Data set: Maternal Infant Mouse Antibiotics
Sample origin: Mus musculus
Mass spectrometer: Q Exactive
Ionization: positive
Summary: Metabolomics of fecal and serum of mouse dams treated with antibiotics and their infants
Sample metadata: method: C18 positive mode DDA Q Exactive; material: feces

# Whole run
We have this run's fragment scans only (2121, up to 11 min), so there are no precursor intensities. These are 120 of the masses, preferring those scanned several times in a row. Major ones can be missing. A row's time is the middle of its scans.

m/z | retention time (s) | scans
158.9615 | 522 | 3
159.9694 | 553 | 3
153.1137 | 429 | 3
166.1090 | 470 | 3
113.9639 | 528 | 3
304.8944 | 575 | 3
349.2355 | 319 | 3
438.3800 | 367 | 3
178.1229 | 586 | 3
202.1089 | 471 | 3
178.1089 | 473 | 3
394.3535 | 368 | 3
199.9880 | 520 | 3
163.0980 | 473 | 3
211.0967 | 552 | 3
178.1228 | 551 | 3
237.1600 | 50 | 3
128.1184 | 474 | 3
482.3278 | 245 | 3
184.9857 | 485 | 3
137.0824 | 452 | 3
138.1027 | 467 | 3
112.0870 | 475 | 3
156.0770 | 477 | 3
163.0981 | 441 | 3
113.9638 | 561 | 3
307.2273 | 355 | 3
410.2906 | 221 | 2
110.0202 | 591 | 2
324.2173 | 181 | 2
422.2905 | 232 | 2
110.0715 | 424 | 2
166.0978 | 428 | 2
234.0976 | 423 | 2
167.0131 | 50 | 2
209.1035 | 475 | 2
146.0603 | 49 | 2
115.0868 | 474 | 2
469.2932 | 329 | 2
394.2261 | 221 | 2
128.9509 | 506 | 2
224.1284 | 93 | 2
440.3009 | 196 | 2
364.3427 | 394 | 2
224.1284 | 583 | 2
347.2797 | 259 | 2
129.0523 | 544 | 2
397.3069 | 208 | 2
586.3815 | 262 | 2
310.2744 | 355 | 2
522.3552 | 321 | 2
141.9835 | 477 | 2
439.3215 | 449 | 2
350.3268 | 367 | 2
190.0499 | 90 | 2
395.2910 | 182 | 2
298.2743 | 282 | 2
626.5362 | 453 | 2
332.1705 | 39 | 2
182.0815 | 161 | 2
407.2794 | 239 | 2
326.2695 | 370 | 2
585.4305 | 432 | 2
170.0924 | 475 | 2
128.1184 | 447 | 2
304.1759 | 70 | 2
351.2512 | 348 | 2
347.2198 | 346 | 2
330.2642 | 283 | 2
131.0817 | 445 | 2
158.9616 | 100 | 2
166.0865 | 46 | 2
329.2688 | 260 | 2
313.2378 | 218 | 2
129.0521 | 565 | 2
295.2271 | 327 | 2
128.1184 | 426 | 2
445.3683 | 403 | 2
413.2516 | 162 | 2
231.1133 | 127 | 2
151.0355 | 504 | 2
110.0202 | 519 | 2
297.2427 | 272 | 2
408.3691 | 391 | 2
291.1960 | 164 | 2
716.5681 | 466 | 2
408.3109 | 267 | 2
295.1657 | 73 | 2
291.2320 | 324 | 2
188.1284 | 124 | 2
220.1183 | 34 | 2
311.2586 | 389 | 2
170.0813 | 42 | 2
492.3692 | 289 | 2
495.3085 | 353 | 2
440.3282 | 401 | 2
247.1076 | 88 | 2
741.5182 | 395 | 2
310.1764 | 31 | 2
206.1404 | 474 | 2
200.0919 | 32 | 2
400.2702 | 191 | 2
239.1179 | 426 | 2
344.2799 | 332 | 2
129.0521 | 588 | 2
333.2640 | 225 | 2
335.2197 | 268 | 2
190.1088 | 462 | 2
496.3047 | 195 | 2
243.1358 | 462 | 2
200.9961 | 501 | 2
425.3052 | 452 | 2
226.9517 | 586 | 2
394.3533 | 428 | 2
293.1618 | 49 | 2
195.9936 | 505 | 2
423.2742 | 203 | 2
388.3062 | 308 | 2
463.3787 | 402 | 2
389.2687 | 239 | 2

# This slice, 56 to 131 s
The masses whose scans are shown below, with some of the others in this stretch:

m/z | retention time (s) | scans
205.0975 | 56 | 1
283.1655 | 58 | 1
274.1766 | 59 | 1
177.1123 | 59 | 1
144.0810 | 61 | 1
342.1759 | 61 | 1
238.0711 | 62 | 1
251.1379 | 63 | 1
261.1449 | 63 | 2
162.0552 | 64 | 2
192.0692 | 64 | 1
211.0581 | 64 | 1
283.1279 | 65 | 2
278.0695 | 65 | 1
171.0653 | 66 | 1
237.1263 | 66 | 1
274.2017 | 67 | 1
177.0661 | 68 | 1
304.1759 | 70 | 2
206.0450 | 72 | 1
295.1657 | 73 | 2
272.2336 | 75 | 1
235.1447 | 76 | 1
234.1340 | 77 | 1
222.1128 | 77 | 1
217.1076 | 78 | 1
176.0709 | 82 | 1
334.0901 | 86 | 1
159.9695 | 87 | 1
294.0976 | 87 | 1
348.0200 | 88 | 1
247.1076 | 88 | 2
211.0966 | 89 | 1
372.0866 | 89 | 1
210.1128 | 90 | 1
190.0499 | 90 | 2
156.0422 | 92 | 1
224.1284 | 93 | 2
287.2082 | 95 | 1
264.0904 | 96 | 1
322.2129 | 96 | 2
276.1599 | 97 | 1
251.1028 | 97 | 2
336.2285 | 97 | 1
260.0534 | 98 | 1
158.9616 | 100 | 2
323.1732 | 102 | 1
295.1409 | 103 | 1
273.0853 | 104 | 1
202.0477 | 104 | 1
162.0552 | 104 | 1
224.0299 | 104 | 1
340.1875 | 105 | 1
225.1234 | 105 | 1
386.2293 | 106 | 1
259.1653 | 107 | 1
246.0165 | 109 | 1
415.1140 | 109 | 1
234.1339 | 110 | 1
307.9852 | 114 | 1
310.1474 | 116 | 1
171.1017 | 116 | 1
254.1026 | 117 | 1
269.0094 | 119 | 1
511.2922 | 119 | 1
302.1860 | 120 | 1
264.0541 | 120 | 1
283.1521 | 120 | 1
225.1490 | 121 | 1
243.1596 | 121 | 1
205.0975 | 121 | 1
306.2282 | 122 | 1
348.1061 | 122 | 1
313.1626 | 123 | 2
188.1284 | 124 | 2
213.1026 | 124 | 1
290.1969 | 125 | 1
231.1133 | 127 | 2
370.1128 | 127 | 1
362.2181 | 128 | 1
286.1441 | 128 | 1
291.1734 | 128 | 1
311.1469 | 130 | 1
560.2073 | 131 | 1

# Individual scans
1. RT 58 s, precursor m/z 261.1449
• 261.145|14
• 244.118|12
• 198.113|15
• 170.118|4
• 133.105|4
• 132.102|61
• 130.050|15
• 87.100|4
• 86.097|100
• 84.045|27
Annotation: Putatively gamma-Glutamylleucine (C11H20N2O5, [M+H]+): NC(CCC(O)=NC(CC(C)C)C(=O)O)C(=O)O No standard was run, so an isomer is possible. Compound class: Carboxylic acids and derivatives.
Assigned peaks:
  m/z 261.145 C11H21N2O5+ (precursor)
  m/z 244.118 C11H18NO5+ loss of NH3
  m/z 198.113 C10H16NO3+ loss of CH5NO2
  m/z 170.118 C9H16NO2+ loss of C2H5NO3
  m/z 132.102 C6H14NO2+
  m/z 130.050 C5H8NO3+
  m/z 86.097 C5H12N+
  m/z 84.045 C4H6NO+

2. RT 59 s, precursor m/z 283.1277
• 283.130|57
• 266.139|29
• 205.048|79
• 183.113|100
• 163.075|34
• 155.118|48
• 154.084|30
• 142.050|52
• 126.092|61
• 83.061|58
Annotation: Elutes with scan 1, and the two masses fit one molecule, C11H20N2O5, as [M+H]+ there and [M+Na]+ here. That would make the ion C11H20N2NaO5+.
Assigned peaks:
  m/z 283.130 C11H20N2NaO5+ (precursor)
  m/z 183.113 C9H15N2O2+
  m/z 163.075 C10H11O2+
  m/z 155.118 C8H15N2O+
  m/z 154.084 C6H13NNaO2+
  m/z 142.050 C6H8NO3+
  m/z 126.092 C7H12NO+
  m/z 83.061 C4H7N2+

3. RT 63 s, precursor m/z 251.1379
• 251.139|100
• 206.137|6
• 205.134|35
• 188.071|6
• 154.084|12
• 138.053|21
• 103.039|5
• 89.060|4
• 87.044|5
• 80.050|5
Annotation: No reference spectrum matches. Formula: undetermined. Low-mass fragments fit 103.039 C4H7O3+, 89.060 C4H9O2+, 87.044 C4H7O2+, 80.050 C5H6N+.

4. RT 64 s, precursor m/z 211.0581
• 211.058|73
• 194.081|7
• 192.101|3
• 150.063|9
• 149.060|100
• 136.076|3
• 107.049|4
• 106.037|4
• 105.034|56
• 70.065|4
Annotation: Best ion formula, uncertain: C8H12NaO5+. This ion alone may not settle the call.

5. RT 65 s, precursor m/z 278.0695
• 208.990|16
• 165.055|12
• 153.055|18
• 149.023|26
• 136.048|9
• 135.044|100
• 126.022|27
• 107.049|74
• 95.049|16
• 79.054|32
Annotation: Likely formula C10H15NO6S ([M+H]+, ion C10H16NO6S+). (p = 0.82).
Assigned peaks:
  m/z 165.055 C9H9O3+
  m/z 153.055 C8H9O3+
  m/z 149.023 C8H5O3+
  m/z 135.044 C8H7O2+
  m/z 126.022 C2H8NO3S+
  m/z 107.049 C7H7O+
  m/z 95.049 C6H7O+
  m/z 79.054 C6H7+

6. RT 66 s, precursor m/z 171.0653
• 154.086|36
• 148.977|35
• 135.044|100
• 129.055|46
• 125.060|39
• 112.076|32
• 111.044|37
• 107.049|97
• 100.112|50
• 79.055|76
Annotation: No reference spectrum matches. Formula: undetermined. Losses from the precursor: 2 H2O to 135.044, C2H2O to 129.055, CH2O2 to 125.060, CH2O2 + H2O to 107.049. Low-mass fragments fit 129.055 C6H9O3+, 125.060 C7H9O2+, 111.044 C6H7O2+, 107.049 C7H7O+, 79.055 C6H7+.

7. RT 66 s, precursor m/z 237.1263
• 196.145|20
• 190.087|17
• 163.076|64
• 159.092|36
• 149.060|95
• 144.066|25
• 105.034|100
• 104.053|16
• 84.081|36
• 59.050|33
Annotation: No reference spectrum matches. Formula: undetermined. Low-mass fragments fit 84.081 C5H10N+, 59.050 C3H7O+.

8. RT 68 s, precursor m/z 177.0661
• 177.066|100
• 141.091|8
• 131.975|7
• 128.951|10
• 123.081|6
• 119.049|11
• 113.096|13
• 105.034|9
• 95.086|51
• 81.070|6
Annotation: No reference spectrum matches. Formula: undetermined. Low-mass fragments fit 141.091 C8H13O2+, 113.096 C7H13O+, 95.086 C7H11+, 81.070 C6H9+.

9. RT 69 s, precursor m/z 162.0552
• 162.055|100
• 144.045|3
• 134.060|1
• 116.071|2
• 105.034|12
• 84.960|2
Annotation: Ion formula C9H8NO2+; adduct and structure open. (p = 1.00).
Assigned peaks:
  m/z 162.055 C9H8NO2+ (precursor)
  m/z 144.045 C9H6NO+ loss of H2O
  m/z 134.060 C8H8NO+ loss of CO
  m/z 105.034 C7H5O+ loss of C2H3NO

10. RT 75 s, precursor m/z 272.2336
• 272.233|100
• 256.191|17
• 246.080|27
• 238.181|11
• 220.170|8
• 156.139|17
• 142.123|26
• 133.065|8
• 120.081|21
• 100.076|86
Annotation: Best ion formula, uncertain: C14H30N3O2+. A better scan would help confirm this. (p = 0.75).
Assigned peaks:
  m/z 272.233 C14H30N3O2+ (precursor)
  m/z 156.139 C9H18NO+
  m/z 142.123 C8H16NO+
  m/z 133.065 C9H9O+
  m/z 120.081 C8H10N+
  m/z 100.076 C5H10NO+

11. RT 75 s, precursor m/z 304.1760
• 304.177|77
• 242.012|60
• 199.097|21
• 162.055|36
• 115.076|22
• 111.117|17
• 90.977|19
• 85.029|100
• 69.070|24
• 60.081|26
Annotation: Fragments are those of a acylcarnitine. Mass fits CAR 7:1;O2, C14H25NO6, as [M+H]+.
Assigned peaks:
  m/z 304.177 C14H26NO6+ (precursor)
  m/z 199.097 C10H15O4+
  m/z 162.055 C9H8NO2+
  m/z 115.076 C6H11O2+
  m/z 111.117 C8H15+
  m/z 85.029 C4H5O2+
  m/z 69.070 C5H9+
  m/z 60.081 C3H10N+

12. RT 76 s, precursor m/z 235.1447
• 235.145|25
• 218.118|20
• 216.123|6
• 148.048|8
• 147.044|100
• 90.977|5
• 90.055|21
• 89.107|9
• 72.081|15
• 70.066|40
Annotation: [M+H]+ of C13H18N2O2; a weak lead is Coumaroyl putrescin, NCCCCNC(=O)C=Cc1ccc(O)cc1 or something close to it. (p = 0.61). Likely class: Cinnamic acids and derivatives.
Structure candidates for C13H18N2O2 [M+H]+, most likely first:
  Coumaroyl putrescin, NCCCCNC(=O)C=Cc1ccc(O)cc1: 0.31
  not listed: 0.69
Assigned peaks:
  m/z 235.145 C13H19N2O2+ (precursor)
  m/z 218.118 C13H16NO2+ loss of NH3
  m/z 147.044 C9H7O2+ loss of C4H12N2
  m/z 90.055 C3H8NO2+
  m/z 89.107 C4H13N2+
  m/z 72.081 C4H10N+
  m/z 70.066 C4H8N+

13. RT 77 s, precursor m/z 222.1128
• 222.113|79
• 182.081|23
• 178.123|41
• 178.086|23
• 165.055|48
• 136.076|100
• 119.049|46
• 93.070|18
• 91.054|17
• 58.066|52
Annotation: Ion formula C12H16NO3+; adduct and structure open. (p = 1.00).
Structure candidates for C12H16NO3 [M]+, most likely first:
  C[N+](C)(C)CC(=O)c1ccc(C(=O)O)cc1 (in silico): 0.13
  not listed: 0.87
Assigned peaks:
  m/z 222.113 C12H16NO3+ (precursor)
  m/z 182.081 C9H12NO3+ loss of C3H4
  m/z 178.123 C11H16NO+ loss of CO2
  m/z 178.086 C10H12NO2+ loss of C2H4O
  m/z 165.055 C9H9O3+ loss of C3H7N
  m/z 136.076 C8H10NO+ loss of C4H6O2
  m/z 119.049 C8H7O+
  m/z 93.070 C7H9+
  m/z 91.054 C7H7+
  m/z 58.066 C3H8N+

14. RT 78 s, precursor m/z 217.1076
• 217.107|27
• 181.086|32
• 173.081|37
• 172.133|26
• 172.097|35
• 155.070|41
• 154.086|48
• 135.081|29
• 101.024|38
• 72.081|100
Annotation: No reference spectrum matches. Formula: undetermined. Losses from the precursor: 2 H2O to 181.086. Low-mass fragments fit 173.081 C8H13O4+, 172.097 C8H14NO3+, 155.070 C8H11O3+, 154.086 C8H12NO2+, 101.024 C4H5O3+, 72.081 C4H10N+.

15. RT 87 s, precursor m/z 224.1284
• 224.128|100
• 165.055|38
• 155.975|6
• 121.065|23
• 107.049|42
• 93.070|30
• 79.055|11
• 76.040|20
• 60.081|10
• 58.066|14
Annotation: Ion formula C12H18NO3+; adduct and structure open. (p = 0.98).
Assigned peaks:
  m/z 224.128 C12H18NO3+ (precursor)
  m/z 165.055 C9H9O3+ loss of C3H9N
  m/z 121.065 C8H9O+
  m/z 107.049 C7H7O+
  m/z 93.070 C7H9+
  m/z 79.055 C6H7+
  m/z 76.040 C2H6NO2+
  m/z 60.081 C3H10N+
  m/z 58.066 C3H8N+

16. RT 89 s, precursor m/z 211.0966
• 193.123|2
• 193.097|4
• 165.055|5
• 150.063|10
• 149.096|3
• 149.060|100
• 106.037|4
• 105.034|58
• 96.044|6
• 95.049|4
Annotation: Likely formula C11H14O4 ([M+H]+, ion C11H15O4+). (p = 0.98). Likely class: Benzene and substituted derivatives.
Structure candidates for C11H14O4 [M+H]+, most likely first:
  2-(2-Hydroxyethoxy)ethyl benzoate, O=C(OCCOCCO)c1ccccc1: 0.56
  not listed: 0.44
Assigned peaks:
  m/z 165.055 C9H9O3+ loss of C2H6O
  m/z 149.060 C9H9O2+ loss of C2H6O2
  m/z 105.034 C7H5O+

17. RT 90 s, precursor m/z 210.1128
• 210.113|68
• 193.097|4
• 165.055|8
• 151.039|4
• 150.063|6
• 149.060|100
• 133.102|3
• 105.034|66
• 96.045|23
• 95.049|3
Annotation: Ion formula C11H16NO3+; adduct and structure open. (p = 0.96).
Structure candidates for C11H15NO3 [M+H]+, most likely first:
  N,N-bis(2-hydroxyethyl)benzamide, O=C(c1ccccc1)N(CCO)CCO: 0.11
  not listed: 0.89
Assigned peaks:
  m/z 210.113 C11H16NO3+ (precursor)
  m/z 165.055 C9H9O3+ loss of C2H7N
  m/z 149.060 C9H9O2+ loss of C2H7NO
  m/z 105.034 C7H5O+
  m/z 96.045 C5H6NO+

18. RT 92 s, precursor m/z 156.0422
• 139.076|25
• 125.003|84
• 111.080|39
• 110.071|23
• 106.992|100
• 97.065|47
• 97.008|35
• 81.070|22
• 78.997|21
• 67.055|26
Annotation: Ion formula C8H7NNaO+; adduct and structure open. This ion alone may not settle the call. Much of the strong signal is not assigned to this ion.

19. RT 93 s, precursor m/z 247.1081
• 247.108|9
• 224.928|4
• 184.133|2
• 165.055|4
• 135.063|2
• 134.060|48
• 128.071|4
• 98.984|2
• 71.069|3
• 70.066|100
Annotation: Ion formula C13H15N2O3+; adduct and structure open. (p = 0.93).
Assigned peaks:
  m/z 247.108 C13H15N2O3+ (precursor)
  m/z 134.060 C8H8NO+
  m/z 70.066 C4H8N+

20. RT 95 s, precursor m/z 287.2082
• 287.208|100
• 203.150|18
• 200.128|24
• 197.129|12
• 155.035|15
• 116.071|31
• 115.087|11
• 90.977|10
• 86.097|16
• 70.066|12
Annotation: Likely formula C13H26N4O3 ([M+H]+, ion C13H27N4O3+). A better scan would help confirm this. (p = 0.72).
Assigned peaks:
  m/z 287.208 C13H27N4O3+ (precursor)
  m/z 203.150 C8H19N4O2+ loss of C5H8O
  m/z 200.128 C10H18NO3+ loss of C3H9N3
  m/z 197.129 C10H17N2O2+ loss of C3H10N2O
  m/z 116.071 C5H10NO2+
  m/z 115.087 C5H11N2O+
  m/z 86.097 C5H12N+
  m/z 70.066 C4H8N+

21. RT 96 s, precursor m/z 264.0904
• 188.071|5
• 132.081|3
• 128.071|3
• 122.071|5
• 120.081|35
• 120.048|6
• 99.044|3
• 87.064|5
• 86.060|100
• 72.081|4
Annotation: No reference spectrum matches. Candidate ion formulas, none certain: C10H18NO5S+, score 0.68. Top candidate: [M+H]+ of C10H17NO5S. If C10H18NO5S+: assigned ions: 120.081 C8H10N+, 120.048 C4H10NOS+, 86.060 C4H8NO+, 72.081 C4H10N+.

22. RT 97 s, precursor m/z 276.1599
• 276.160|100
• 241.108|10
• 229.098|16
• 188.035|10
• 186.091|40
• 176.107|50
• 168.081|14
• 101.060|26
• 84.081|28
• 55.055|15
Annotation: Best ion formula, uncertain: C16H22NO3+. (p = 0.82).
Assigned peaks:
  m/z 276.160 C16H22NO3+ (precursor)
  m/z 186.091 C12H12NO+ loss of C4H10O2
  m/z 176.107 C11H14NO+
  m/z 101.060 C5H9O2+
  m/z 84.081 C5H10N+
  m/z 55.055 C4H7+

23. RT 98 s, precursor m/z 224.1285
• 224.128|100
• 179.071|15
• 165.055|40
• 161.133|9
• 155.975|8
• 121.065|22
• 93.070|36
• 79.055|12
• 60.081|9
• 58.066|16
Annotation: Ion formula C12H18NO3+; adduct and structure open. (p = 1.00).
Assigned peaks:
  m/z 224.128 C12H18NO3+ (precursor)
  m/z 179.071 C10H11O3+ loss of C2H7N
  m/z 165.055 C9H9O3+ loss of C3H9N
  m/z 121.065 C8H9O+
  m/z 93.070 C7H9+
  m/z 79.055 C6H7+
  m/z 60.081 C3H10N+
  m/z 58.066 C3H8N+

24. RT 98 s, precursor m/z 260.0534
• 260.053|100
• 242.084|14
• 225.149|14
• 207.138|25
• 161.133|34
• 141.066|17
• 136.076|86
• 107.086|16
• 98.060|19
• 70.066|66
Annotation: Likely formula C11H11NO5 ([M+Na]+, ion C11H11NNaO5+). This ion alone may not settle the call. (p = 0.89).
Assigned peaks:
  m/z 260.053 C11H11NNaO5+ (precursor)
  m/z 136.076 C8H10NO+
  m/z 107.086 C8H11+
  m/z 98.060 C5H8NO+
  m/z 70.066 C4H8N+

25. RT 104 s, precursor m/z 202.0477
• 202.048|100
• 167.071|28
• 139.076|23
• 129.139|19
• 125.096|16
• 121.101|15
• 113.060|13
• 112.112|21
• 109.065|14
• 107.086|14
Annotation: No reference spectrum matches. Formula: undetermined. Low-mass fragments fit 109.065 C7H9O+.

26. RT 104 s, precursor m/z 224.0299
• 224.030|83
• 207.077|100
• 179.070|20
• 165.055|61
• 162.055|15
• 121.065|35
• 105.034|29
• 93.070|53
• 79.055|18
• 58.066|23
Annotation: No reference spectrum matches. Formula: undetermined.

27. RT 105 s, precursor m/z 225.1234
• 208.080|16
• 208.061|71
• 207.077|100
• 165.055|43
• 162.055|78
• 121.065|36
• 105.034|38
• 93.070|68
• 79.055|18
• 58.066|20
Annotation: Best ion formula, uncertain: C11H17N2O3+. (p = 0.59).
Assigned peaks:
  m/z 165.055 C9H9O3+ loss of C2H8N2
  m/z 162.055 C9H8NO2+
  m/z 121.065 C8H9O+
  m/z 105.034 C7H5O+
  m/z 93.070 C7H9+
  m/z 79.055 C6H7+
  m/z 58.066 C3H8N+

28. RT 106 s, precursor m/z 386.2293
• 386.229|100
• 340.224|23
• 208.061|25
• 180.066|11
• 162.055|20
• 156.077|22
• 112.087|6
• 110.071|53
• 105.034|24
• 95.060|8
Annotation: Best ion formula, uncertain: C18H32N3O6+. (p = 0.51).
Assigned peaks:
  m/z 386.229 C18H32N3O6+ (precursor)
  m/z 340.224 C17H30N3O4+ loss of CH2O2
  m/z 208.061 C10H10NO4+
  m/z 180.066 C9H10NO3+
  m/z 162.055 C9H8NO2+
  m/z 156.077 C6H10N3O2+
  m/z 112.087 C5H10N3+
  m/z 110.071 C5H8N3+
  m/z 105.034 C7H5O+
  m/z 95.060 C5H7N2+

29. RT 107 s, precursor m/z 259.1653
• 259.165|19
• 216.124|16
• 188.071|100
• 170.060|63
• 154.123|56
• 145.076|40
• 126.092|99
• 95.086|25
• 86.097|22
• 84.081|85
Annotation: Likely formula C12H22N2O4 ([M+H]+, ion C12H23N2O4+). (p = 0.91). Likely class: Carboxylic acids and derivatives.
Structure candidates for C12H22N2O4 [M+H]+, most likely first:
  CCCC(=O)NCCCCC(NC(C)=O)C(=O)O (in silico): 0.07
  CCCC(=O)NC(CCCCNC(C)=O)C(=O)O (in silico): 0.05
  not listed: 0.88
Assigned peaks:
  m/z 259.165 C12H23N2O4+ (precursor)
  m/z 216.124 C10H18NO4+ loss of C2H5N
  m/z 154.123 C9H16NO+
  m/z 145.076 C9H9N2+
  m/z 126.092 C7H12NO+
  m/z 95.086 C7H11+
  m/z 86.097 C5H12N+
  m/z 84.081 C5H10N+

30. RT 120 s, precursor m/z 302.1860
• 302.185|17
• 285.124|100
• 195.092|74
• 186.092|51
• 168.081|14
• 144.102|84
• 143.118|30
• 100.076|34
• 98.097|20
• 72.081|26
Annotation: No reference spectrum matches. Formula: undetermined. Low-mass fragments fit 144.102 C7H14NO2+, 143.118 C7H15N2O+, 100.076 C5H10NO+, 98.097 C6H12N+, 72.081 C4H10N+.

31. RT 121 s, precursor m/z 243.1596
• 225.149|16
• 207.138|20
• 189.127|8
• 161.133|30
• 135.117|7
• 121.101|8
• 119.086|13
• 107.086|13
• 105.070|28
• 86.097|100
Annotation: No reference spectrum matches. Formula: undetermined. Losses from the precursor: H2O to 225.149, 2 H2O to 207.138. Low-mass fragments fit 107.086 C8H11+, 86.097 C5H12N+.

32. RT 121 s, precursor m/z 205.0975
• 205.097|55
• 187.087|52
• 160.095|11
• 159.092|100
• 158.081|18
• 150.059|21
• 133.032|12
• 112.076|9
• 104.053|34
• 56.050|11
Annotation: Likely formula C11H12N2O2 ([M+H]+, ion C11H13N2O2+). (p = 0.89).
Structure candidates for C11H12N2O2 [M+H]+, most likely first:
  Tryptophan, NC(Cc1c[nH]c2ccccc12)C(=O)O: 0.11
  not listed: 0.89
Assigned peaks:
  m/z 205.097 C11H13N2O2+ (precursor)
  m/z 187.087 C11H11N2O+ loss of H2O
  m/z 159.092 C10H11N2+ loss of CH2O2
  m/z 112.076 C6H10NO+ loss of C5H3NO
  m/z 56.050 C3H6N+

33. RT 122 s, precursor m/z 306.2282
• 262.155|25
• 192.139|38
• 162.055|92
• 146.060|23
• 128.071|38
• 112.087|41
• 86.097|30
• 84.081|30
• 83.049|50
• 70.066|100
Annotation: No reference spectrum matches. Formula: undetermined. Low-mass fragments fit 112.087 C5H10N3+, 86.097 C5H12N+, 84.081 C5H10N+, 83.049 C5H7O+, 70.066 C4H8N+.

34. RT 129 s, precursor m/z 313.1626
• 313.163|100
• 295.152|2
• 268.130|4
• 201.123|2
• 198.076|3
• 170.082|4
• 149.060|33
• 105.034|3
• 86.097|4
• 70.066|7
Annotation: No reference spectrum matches. Formula: undetermined. Low-mass fragments fit 86.097 C5H12N+, 70.066 C4H8N+.

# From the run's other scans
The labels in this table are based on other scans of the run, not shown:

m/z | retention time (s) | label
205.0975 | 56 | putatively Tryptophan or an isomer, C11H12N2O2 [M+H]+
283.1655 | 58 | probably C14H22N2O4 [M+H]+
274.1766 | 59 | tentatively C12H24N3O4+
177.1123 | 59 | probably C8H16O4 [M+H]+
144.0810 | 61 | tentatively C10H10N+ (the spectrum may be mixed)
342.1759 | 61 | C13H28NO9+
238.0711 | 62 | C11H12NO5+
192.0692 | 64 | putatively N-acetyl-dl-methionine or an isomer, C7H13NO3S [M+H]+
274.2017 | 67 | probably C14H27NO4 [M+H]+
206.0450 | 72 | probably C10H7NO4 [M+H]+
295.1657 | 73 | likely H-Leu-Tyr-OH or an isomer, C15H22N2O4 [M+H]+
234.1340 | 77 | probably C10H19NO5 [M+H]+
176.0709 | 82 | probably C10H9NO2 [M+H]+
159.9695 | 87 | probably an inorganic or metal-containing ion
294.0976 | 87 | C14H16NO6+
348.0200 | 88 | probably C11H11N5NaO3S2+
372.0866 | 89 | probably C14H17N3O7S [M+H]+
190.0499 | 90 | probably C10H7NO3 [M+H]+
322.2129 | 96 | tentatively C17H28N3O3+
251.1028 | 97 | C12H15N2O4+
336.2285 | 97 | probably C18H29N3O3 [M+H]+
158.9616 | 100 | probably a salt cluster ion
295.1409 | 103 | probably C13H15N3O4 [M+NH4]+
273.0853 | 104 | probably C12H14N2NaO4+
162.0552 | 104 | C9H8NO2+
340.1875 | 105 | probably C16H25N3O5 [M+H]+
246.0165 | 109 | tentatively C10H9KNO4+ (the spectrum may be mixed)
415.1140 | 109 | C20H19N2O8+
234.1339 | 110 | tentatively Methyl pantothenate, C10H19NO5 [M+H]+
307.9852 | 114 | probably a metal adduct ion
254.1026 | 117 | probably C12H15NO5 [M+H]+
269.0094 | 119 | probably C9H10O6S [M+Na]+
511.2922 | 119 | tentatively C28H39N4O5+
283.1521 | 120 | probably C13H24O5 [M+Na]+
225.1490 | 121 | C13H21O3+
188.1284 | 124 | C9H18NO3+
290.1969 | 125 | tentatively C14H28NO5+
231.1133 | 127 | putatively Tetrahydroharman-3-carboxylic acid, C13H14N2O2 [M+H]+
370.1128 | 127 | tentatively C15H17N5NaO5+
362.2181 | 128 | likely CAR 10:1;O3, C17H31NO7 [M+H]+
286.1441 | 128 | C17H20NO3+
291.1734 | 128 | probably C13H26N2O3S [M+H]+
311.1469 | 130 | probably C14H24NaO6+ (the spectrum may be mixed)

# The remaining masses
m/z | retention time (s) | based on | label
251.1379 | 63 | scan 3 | not assigned
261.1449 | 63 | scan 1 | putatively gamma-Glutamylleucine or an isomer, C11H20N2O5 [M+H]+
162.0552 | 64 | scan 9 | C9H8NO2+
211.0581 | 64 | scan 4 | tentatively C8H12NaO5+
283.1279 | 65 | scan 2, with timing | probably [M+Na]+ of the molecule that gives 261.1449 (putatively gamma-Glutamylleucine or an isomer)
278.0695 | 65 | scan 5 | probably C10H15NO6S [M+H]+
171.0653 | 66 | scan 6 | not assigned
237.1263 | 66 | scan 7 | not assigned
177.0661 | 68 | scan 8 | not assigned
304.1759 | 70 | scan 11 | CAR 7:1;O2, C14H25NO6 [M+H]+
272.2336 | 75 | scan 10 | tentatively C14H30N3O2+
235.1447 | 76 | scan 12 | tentatively Coumaroyl putrescin or an isomer, C13H18N2O2 [M+H]+
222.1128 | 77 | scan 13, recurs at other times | C12H16NO3+ (perhaps background, or a peak's tail)
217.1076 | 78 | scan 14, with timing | probably [M+H-NH3]+ of the molecule that gives 234.1340 (C10H19NO5)
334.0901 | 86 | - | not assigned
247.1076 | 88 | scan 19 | C13H15N2O3+
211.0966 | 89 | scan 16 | probably C11H14O4 [M+H]+
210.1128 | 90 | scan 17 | C11H16NO3+
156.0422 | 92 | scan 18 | probably C8H7NNaO+ (the spectrum may be mixed)
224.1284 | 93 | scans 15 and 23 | C12H18NO3+
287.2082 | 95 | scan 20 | probably C13H26N4O3 [M+H]+
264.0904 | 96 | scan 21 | not assigned
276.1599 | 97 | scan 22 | tentatively C16H22NO3+
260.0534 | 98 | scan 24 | probably C11H11NO5 [M+Na]+
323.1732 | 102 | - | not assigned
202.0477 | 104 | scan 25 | not assigned
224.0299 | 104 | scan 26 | not assigned
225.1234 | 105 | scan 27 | tentatively C11H17N2O3+
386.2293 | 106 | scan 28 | tentatively C18H32N3O6+
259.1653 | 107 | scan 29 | probably C12H22N2O4 [M+H]+
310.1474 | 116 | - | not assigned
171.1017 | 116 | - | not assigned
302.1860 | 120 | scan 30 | not assigned
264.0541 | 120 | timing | probably [M+NH4]+ of the molecule that gives 269.0094 (C9H10O6S)
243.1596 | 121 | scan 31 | not assigned
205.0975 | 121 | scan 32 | probably C11H12N2O2 [M+H]+
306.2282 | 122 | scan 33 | not assigned
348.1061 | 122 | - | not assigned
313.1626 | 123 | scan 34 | not assigned
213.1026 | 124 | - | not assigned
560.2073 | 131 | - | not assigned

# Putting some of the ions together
- At 63 s, 2 masses probably come from one molecule, putatively gamma-Glutamylleucine or an isomer (C11H20N2O5): 261.1449 [M+H]+ and 283.1279 [M+Na]+.
- At 77 s, 2 masses probably come from one molecule, C10H19NO5: 234.1340 [M+H]+ and 217.1076 [M+H-NH3]+.
- At 119 s, 2 masses probably come from one molecule, C9H10O6S: 269.0094 [M+Na]+ and 264.0541 [M+NH4]+.